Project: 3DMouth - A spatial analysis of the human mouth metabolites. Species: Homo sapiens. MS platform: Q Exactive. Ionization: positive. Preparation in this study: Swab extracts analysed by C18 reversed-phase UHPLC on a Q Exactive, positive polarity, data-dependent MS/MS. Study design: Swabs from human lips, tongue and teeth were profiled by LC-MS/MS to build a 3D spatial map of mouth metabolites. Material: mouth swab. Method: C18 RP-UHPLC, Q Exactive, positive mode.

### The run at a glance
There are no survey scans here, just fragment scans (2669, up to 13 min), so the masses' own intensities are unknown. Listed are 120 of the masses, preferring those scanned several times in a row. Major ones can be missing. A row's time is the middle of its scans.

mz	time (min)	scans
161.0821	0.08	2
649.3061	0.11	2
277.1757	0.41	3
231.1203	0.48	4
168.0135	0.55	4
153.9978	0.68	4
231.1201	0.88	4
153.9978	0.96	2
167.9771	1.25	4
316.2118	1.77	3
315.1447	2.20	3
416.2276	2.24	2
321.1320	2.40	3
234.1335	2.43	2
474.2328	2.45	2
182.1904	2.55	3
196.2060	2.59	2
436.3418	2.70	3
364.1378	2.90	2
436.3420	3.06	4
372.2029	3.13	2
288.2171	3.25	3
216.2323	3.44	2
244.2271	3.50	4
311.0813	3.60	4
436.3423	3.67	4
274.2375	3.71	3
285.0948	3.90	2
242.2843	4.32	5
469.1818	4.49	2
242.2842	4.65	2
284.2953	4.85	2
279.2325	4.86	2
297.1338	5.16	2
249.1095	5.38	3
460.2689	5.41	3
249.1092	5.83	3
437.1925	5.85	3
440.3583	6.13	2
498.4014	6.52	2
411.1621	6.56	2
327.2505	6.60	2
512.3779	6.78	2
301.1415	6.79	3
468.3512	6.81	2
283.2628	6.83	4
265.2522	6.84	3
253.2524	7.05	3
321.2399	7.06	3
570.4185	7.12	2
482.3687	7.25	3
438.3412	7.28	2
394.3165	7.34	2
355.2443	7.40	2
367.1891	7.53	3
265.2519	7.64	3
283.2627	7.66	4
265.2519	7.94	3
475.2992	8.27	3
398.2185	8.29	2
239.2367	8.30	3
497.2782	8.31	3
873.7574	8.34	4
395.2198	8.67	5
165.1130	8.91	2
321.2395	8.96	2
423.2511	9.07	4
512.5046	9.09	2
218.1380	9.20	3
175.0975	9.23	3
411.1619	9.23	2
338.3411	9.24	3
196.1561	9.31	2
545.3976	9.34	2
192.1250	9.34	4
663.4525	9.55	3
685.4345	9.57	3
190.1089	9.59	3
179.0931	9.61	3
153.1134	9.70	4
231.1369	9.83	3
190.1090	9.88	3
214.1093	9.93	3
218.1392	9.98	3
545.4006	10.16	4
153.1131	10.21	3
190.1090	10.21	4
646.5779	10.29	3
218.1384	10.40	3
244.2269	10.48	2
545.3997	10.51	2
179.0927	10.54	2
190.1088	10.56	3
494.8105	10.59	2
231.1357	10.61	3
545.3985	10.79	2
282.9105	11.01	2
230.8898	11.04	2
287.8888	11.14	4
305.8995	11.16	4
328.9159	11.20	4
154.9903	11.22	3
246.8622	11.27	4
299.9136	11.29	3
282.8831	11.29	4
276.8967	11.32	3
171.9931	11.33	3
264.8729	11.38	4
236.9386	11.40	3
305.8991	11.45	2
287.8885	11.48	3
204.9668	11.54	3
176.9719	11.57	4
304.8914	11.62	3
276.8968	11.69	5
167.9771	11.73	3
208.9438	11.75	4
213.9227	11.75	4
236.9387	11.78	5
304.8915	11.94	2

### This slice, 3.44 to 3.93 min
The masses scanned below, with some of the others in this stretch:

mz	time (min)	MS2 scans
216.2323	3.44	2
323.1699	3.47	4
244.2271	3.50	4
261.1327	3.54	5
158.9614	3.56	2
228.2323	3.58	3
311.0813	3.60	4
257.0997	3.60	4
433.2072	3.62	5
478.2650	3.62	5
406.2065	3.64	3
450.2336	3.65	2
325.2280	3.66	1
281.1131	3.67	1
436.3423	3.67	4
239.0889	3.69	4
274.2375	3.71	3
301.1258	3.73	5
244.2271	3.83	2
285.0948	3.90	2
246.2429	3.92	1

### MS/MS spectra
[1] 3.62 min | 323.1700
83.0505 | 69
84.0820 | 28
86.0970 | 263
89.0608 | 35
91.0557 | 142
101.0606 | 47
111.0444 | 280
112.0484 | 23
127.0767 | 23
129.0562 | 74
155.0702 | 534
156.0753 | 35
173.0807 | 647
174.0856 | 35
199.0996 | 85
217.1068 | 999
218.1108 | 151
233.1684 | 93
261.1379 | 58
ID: Low-mass fragments fit 91.0557 C7H7+, 86.0970 C5H12N+, 83.0505 C5H7O+. Formula: undetermined. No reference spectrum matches.

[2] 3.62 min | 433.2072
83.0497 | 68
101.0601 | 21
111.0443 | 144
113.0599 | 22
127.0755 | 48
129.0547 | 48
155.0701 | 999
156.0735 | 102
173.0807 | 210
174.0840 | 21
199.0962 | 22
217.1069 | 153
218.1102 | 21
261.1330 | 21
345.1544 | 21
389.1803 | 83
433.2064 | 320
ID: Tentatively 1,4,7,14,17,20-hexaoxacyclohexacosane-8,13,21,26-tetrone, O=C1CCCCC(=O)OCCOCCOC(=O)CCCCC(=O)OCCOCCO1 (C20H32O10, [M+H]+). Confidence 0.67.
Structure candidates for C20H32O10 [M+H]+, most likely first: 1,4,7,14,17,20-hexaoxacyclohexacosane-8,13,21,26-tetrone, O=C1CCCCC(=O)OCCOCCOC(=O)CCCCC(=O)OCCOCCO1, p=67%; something else, p=33%
Peaks: 433.2064: C20H33O10+ precursor; 389.1803: C18H29O9+ (loss of C2H4O); 217.1069: C10H17O5+; 173.0807: C8H13O4+; 129.0547: C6H9O3+; 127.0755: C7H11O2+; 111.0443: C6H7O2+; 83.0497: C5H7O+

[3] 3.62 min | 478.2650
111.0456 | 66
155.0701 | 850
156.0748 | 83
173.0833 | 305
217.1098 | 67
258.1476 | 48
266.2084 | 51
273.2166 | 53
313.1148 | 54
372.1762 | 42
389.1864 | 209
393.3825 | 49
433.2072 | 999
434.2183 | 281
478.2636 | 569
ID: Ion formula probably C22H40NO10+. Another ion of the same compound would help confirm this. Confidence 0.84.
Peaks: 478.2636: C22H40NO10+ precursor; 433.2072: C20H33O10+ (loss of C2H7N); 313.1148: C11H21O10+; 217.1098: C10H17O5+; 111.0456: C6H7O2+

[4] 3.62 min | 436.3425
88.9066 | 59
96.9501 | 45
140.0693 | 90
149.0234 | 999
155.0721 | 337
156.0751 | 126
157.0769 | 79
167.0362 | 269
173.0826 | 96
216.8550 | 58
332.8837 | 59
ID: Likely formula C26H42O4 ([M+NH4]+, ion C26H46NO4+). A better scan would help confirm this. Confidence 0.78.
Structure candidates for C26H42O4 [M+NH4]+, most likely first: Dinonyl phthalate, CCCCCCCCCOC(=O)c1ccccc1C(=O)OCCCCCCCCC, p=7%; dinonan-2-yl benzene-1,3-dicarboxylate, CCCCCCCC(C)OC(=O)c1cccc(C(=O)OC(C)CCCCCCC)c1, p=3%; something else, p=90%
Peaks: 173.0826: C8H13O4+; 167.0362: C8H7O4+; 149.0234: C8H5O3+

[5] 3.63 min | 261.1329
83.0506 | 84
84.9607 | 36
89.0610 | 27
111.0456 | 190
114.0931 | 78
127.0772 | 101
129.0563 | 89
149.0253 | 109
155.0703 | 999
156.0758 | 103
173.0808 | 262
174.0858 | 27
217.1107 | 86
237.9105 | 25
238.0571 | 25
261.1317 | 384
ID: Reads as magnesium adduct ion (MgC12H19N3O2+). Confidence 0.65.

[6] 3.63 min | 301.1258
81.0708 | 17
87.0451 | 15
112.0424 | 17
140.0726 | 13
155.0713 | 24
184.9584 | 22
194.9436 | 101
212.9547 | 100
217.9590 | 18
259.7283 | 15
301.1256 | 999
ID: Ion formula probably C12H22NaO7+. Another ion of the same compound would help confirm this.

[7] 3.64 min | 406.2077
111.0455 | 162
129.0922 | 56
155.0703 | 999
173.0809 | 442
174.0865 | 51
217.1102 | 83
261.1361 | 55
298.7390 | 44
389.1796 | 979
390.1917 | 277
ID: Tentatively 1,4,7,14,17-pentaoxacyclotricosane-8,13,18,23-tetrone, O=C1CCCCC(=O)OCCOC(=O)CCCCC(=O)OCCOCCO1 or a related isomer (C18H28O9, [M+NH4]+). Confidence 0.53.
Structure candidates for C18H28O9 [M+NH4]+, most likely first: 1,4,7,14,17-pentaoxacyclotricosane-8,13,18,23-tetrone, O=C1CCCCC(=O)OCCOC(=O)CCCCC(=O)OCCOCCO1, p=38%; something else, p=62%
Peaks: 389.1796: C18H29O9+ (loss of NH3); 261.1361: C12H21O6+; 173.0809: C8H13O4+; 129.0922: C7H13O2+; 111.0455: C6H7O2+

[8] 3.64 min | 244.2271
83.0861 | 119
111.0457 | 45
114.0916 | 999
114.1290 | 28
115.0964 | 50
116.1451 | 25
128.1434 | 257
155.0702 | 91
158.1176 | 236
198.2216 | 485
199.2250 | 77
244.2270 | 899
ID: Likely formula C14H29NO2 ([M+H]+, ion C14H30NO2+). A better scan would help confirm this. Confidence 0.92.
Peaks: 244.2270: C14H30NO2+ precursor; 198.2216: C13H28N+ (loss of CH2O2); 158.1176: C8H16NO2+ (loss of C6H14); 128.1434: C8H18N+; 114.0916: C6H12NO+; 83.0861: C6H11+

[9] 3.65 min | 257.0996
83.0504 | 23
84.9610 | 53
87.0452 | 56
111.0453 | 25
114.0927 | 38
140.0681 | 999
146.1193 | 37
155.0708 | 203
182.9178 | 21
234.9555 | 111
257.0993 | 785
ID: Composition C10H18NaO6+; not identified further. Another ion of the same compound would help confirm this. Some main peaks are unassigned, so the spectrum may be mixed.

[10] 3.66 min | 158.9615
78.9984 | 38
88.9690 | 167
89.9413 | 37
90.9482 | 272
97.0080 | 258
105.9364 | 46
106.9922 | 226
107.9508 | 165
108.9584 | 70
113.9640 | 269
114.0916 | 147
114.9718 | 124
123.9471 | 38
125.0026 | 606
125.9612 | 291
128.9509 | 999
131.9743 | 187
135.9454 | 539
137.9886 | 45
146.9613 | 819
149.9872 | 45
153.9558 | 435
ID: Likely salt cluster ion. Confidence 0.80.

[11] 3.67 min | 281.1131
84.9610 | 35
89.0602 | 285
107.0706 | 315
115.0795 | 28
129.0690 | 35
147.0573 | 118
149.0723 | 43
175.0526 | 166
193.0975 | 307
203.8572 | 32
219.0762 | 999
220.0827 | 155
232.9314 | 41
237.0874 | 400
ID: Tentative formulas, best first: C13H17N2O5+ 0.59. The first would be C13H16N2O5 as [M+H]+. If C13H17N2O5+: assigned product ions: 237.0874 C11H13N2O4+, 219.0762 C11H11N2O3+, 193.0975 C10H13N2O2+, 175.0526 C9H7N2O2+, 149.0723 C8H9N2O+, 147.0573 C8H7N2O+, 107.0706 C4H11O3+, 89.0602 C4H9O2+. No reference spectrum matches.

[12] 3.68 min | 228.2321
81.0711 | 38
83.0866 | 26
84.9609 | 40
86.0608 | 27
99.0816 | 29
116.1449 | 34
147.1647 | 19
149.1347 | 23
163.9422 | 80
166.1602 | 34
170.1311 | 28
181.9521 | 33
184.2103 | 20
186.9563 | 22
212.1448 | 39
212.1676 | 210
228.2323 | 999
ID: Ion formula probably C14H30NO+. A better scan would help confirm this.

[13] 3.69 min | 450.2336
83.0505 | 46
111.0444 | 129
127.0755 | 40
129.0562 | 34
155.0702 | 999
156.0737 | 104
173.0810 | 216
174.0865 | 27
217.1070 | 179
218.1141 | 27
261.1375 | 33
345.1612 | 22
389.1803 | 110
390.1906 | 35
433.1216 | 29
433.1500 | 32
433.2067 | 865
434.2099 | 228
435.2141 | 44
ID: [M+NH4]+ of C20H32O10, probably 1,4,7,14,17,20-hexaoxacyclohexacosane-8,13,21,26-tetrone, O=C1CCCCC(=O)OCCOCCOC(=O)CCCCC(=O)OCCOCCO1. Confidence 0.74.
Structure candidates for C20H32O10 [M+NH4]+, most likely first: 1,4,7,14,17,20-hexaoxacyclohexacosane-8,13,21,26-tetrone, O=C1CCCCC(=O)OCCOCCOC(=O)CCCCC(=O)OCCOCCO1, p=74%; something else, p=26%
Peaks: 433.2067: C20H33O10+ (loss of NH3); 389.1803: C18H29O9+ (loss of C2H7NO); 217.1070: C10H17O5+; 173.0810: C8H13O4+; 111.0444: C6H7O2+; 83.0505: C5H7O+

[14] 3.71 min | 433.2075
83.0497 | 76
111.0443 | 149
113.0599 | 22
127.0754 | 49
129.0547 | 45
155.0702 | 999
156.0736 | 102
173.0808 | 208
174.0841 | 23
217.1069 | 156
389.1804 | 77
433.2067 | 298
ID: Tentatively 1,4,7,14,17,20-hexaoxacyclohexacosane-8,13,21,26-tetrone, O=C1CCCCC(=O)OCCOCCOC(=O)CCCCC(=O)OCCOCCO1 (C20H32O10, [M+H]+). Confidence 0.67.
Structure candidates for C20H32O10 [M+H]+, most likely first: 1,4,7,14,17,20-hexaoxacyclohexacosane-8,13,21,26-tetrone, O=C1CCCCC(=O)OCCOCCOC(=O)CCCCC(=O)OCCOCCO1, p=67%; something else, p=33%
Peaks: 433.2067: C20H33O10+ precursor; 389.1804: C18H29O9+ (loss of C2H4O); 217.1069: C10H17O5+; 173.0808: C8H13O4+; 129.0547: C6H9O3+; 127.0754: C7H11O2+; 111.0443: C6H7O2+; 83.0497: C5H7O+

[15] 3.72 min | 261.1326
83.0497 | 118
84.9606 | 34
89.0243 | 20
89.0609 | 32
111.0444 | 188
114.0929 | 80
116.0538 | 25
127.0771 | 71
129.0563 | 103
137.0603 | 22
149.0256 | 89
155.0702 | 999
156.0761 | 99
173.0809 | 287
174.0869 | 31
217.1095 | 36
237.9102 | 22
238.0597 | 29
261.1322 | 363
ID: Reads as magnesium adduct ion (MgC12H19N3O2+). Confidence 0.65.

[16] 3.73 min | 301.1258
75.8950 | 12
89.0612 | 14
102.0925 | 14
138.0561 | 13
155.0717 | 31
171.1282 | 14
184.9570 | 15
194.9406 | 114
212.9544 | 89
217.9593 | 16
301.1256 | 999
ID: Ion formula probably C12H22NaO7+. Another ion of the same compound would help confirm this.

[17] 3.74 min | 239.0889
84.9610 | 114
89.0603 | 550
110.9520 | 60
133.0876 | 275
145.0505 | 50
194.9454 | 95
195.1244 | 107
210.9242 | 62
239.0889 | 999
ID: Tentatively Lactone G (AA-DEG), O=C1CCCCC(=O)OCCOCCO1 (C10H16O5, [M+Na]+). Another ion of the same compound would help confirm this. Confidence 0.58.
Peaks: 239.0889: C10H16NaO5+ precursor; 145.0505: C6H9O4+ (loss of C4H7NaO); 133.0876: C6H13O3+; 89.0603: C4H9O2+

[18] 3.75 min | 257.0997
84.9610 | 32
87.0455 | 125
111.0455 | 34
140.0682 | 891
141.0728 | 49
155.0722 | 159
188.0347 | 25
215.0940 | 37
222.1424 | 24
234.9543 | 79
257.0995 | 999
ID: Composition C10H18NaO6+; not identified further. Another ion of the same compound would help confirm this.

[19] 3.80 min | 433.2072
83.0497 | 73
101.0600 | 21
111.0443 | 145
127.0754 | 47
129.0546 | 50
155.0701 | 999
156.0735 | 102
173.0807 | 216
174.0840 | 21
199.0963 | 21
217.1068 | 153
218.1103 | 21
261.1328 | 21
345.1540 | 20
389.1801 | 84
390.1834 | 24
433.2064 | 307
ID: Tentatively 1,4,7,14,17,20-hexaoxacyclohexacosane-8,13,21,26-tetrone, O=C1CCCCC(=O)OCCOCCOC(=O)CCCCC(=O)OCCOCCO1 (C20H32O10, [M+H]+). Confidence 0.67.
Structure candidates for C20H32O10 [M+H]+, most likely first: 1,4,7,14,17,20-hexaoxacyclohexacosane-8,13,21,26-tetrone, O=C1CCCCC(=O)OCCOCCOC(=O)CCCCC(=O)OCCOCCO1, p=67%; something else, p=33%
Peaks: 433.2064: C20H33O10+ precursor; 389.1801: C18H29O9+ (loss of C2H4O); 217.1068: C10H17O5+; 173.0807: C8H13O4+; 129.0546: C6H9O3+; 127.0754: C7H11O2+; 111.0443: C6H7O2+; 83.0497: C5H7O+

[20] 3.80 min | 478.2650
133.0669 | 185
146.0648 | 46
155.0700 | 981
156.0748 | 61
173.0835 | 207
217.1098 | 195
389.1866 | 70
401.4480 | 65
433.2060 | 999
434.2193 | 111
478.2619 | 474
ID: Ion formula probably C22H40NO10+. Another ion of the same compound would help confirm this. Confidence 0.65.
Peaks: 478.2619: C22H40NO10+ precursor; 433.2060: C20H33O10+ (loss of C2H7N); 217.1098: C10H17O5+

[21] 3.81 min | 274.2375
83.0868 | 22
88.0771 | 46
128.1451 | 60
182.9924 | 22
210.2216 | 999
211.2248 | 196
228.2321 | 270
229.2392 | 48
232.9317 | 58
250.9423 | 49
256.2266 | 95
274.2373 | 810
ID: Ion formula probably C15H32NO3+. A better scan would help confirm this. Confidence 0.76.
Peaks: 274.2373: C15H32NO3+ precursor; 256.2266: C15H30NO2+ (loss of H2O); 228.2321: C14H30NO+ (loss of CH2O2); 210.2216: C14H28N+ (loss of CH2O2 + H2O); 128.1451: C8H18N+; 88.0771: C4H10NO+

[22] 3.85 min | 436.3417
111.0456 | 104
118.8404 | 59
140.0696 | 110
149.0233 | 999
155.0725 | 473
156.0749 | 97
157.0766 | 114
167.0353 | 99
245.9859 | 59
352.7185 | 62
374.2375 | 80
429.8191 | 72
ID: Likely formula C26H42O4 ([M+NH4]+, ion C26H46NO4+). A better scan would help confirm this. Confidence 0.78.
Structure candidates for C26H42O4 [M+NH4]+, most likely first: Dinonyl phthalate, CCCCCCCCCOC(=O)c1ccccc1C(=O)OCCCCCCCCC, p=7%; dinonan-2-yl benzene-1,3-dicarboxylate, CCCCCCCC(C)OC(=O)c1cccc(C(=O)OC(C)CCCCCCC)c1, p=3%; something else, p=90%
Peaks: 167.0353: C8H7O4+; 149.0233: C8H5O3+; 111.0456: C6H7O2+

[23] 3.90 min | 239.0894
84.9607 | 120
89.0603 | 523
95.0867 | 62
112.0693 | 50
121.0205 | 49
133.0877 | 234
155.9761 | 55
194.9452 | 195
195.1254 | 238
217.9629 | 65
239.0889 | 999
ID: Tentatively Lactone G (AA-DEG), O=C1CCCCC(=O)OCCOCCO1 (C10H16O5, [M+Na]+). Another ion of the same compound would help confirm this. Confidence 0.58.
Peaks: 239.0889: C10H16NaO5+ precursor; 133.0877: C6H13O3+; 95.0867: C7H11+; 89.0603: C4H9O2+

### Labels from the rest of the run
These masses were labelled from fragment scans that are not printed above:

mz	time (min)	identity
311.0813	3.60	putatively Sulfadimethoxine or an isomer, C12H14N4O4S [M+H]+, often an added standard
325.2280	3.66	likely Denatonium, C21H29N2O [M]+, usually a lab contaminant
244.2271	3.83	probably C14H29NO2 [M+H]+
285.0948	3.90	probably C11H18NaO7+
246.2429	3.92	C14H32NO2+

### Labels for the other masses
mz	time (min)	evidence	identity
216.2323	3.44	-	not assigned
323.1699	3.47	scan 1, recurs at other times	not assigned (perhaps background, or a peak's tail)
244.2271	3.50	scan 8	probably C14H29NO2 [M+H]+
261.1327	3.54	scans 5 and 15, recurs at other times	probably a magnesium adduct ion (perhaps background, or a peak's tail)
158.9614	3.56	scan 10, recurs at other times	probably a salt cluster ion (perhaps background, or a peak's tail)
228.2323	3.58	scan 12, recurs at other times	tentatively C14H30NO+ (perhaps background, or a peak's tail)
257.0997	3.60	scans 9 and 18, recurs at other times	probably C10H18NaO6+ (the spectrum may be mixed) (perhaps background, or a peak's tail)
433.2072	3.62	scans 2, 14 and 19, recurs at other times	tentatively 1,4,7,14,17,20-hexaoxacyclohexacosane-8,13,21,26-tetrone, C20H32O10 [M+H]+, usually a lab contaminant (perhaps background, or a peak's tail)
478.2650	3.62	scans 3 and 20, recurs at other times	tentatively C22H40NO10+ (perhaps background, or a peak's tail)
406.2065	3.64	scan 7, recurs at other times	tentatively 1,4,7,14,17-pentaoxacyclotricosane-8,13,18,23-tetrone or an isomer, C18H28O9 [M+NH4]+, usually a lab contaminant (perhaps background, or a peak's tail)
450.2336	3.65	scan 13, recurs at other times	likely 1,4,7,14,17,20-hexaoxacyclohexacosane-8,13,21,26-tetrone, C20H32O10 [M+NH4]+, usually a lab contaminant (perhaps background, or a peak's tail)
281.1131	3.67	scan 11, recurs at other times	not assigned (perhaps background, or a peak's tail)
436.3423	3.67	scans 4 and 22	probably C26H42O4 [M+NH4]+
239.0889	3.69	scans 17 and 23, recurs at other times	tentatively Lactone G (AA-DEG), C10H16O5 [M+Na]+, usually a lab contaminant (perhaps background, or a peak's tail)
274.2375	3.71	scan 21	tentatively C15H32NO3+
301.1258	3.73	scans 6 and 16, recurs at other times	tentatively C12H22NaO7+ (perhaps background, or a peak's tail)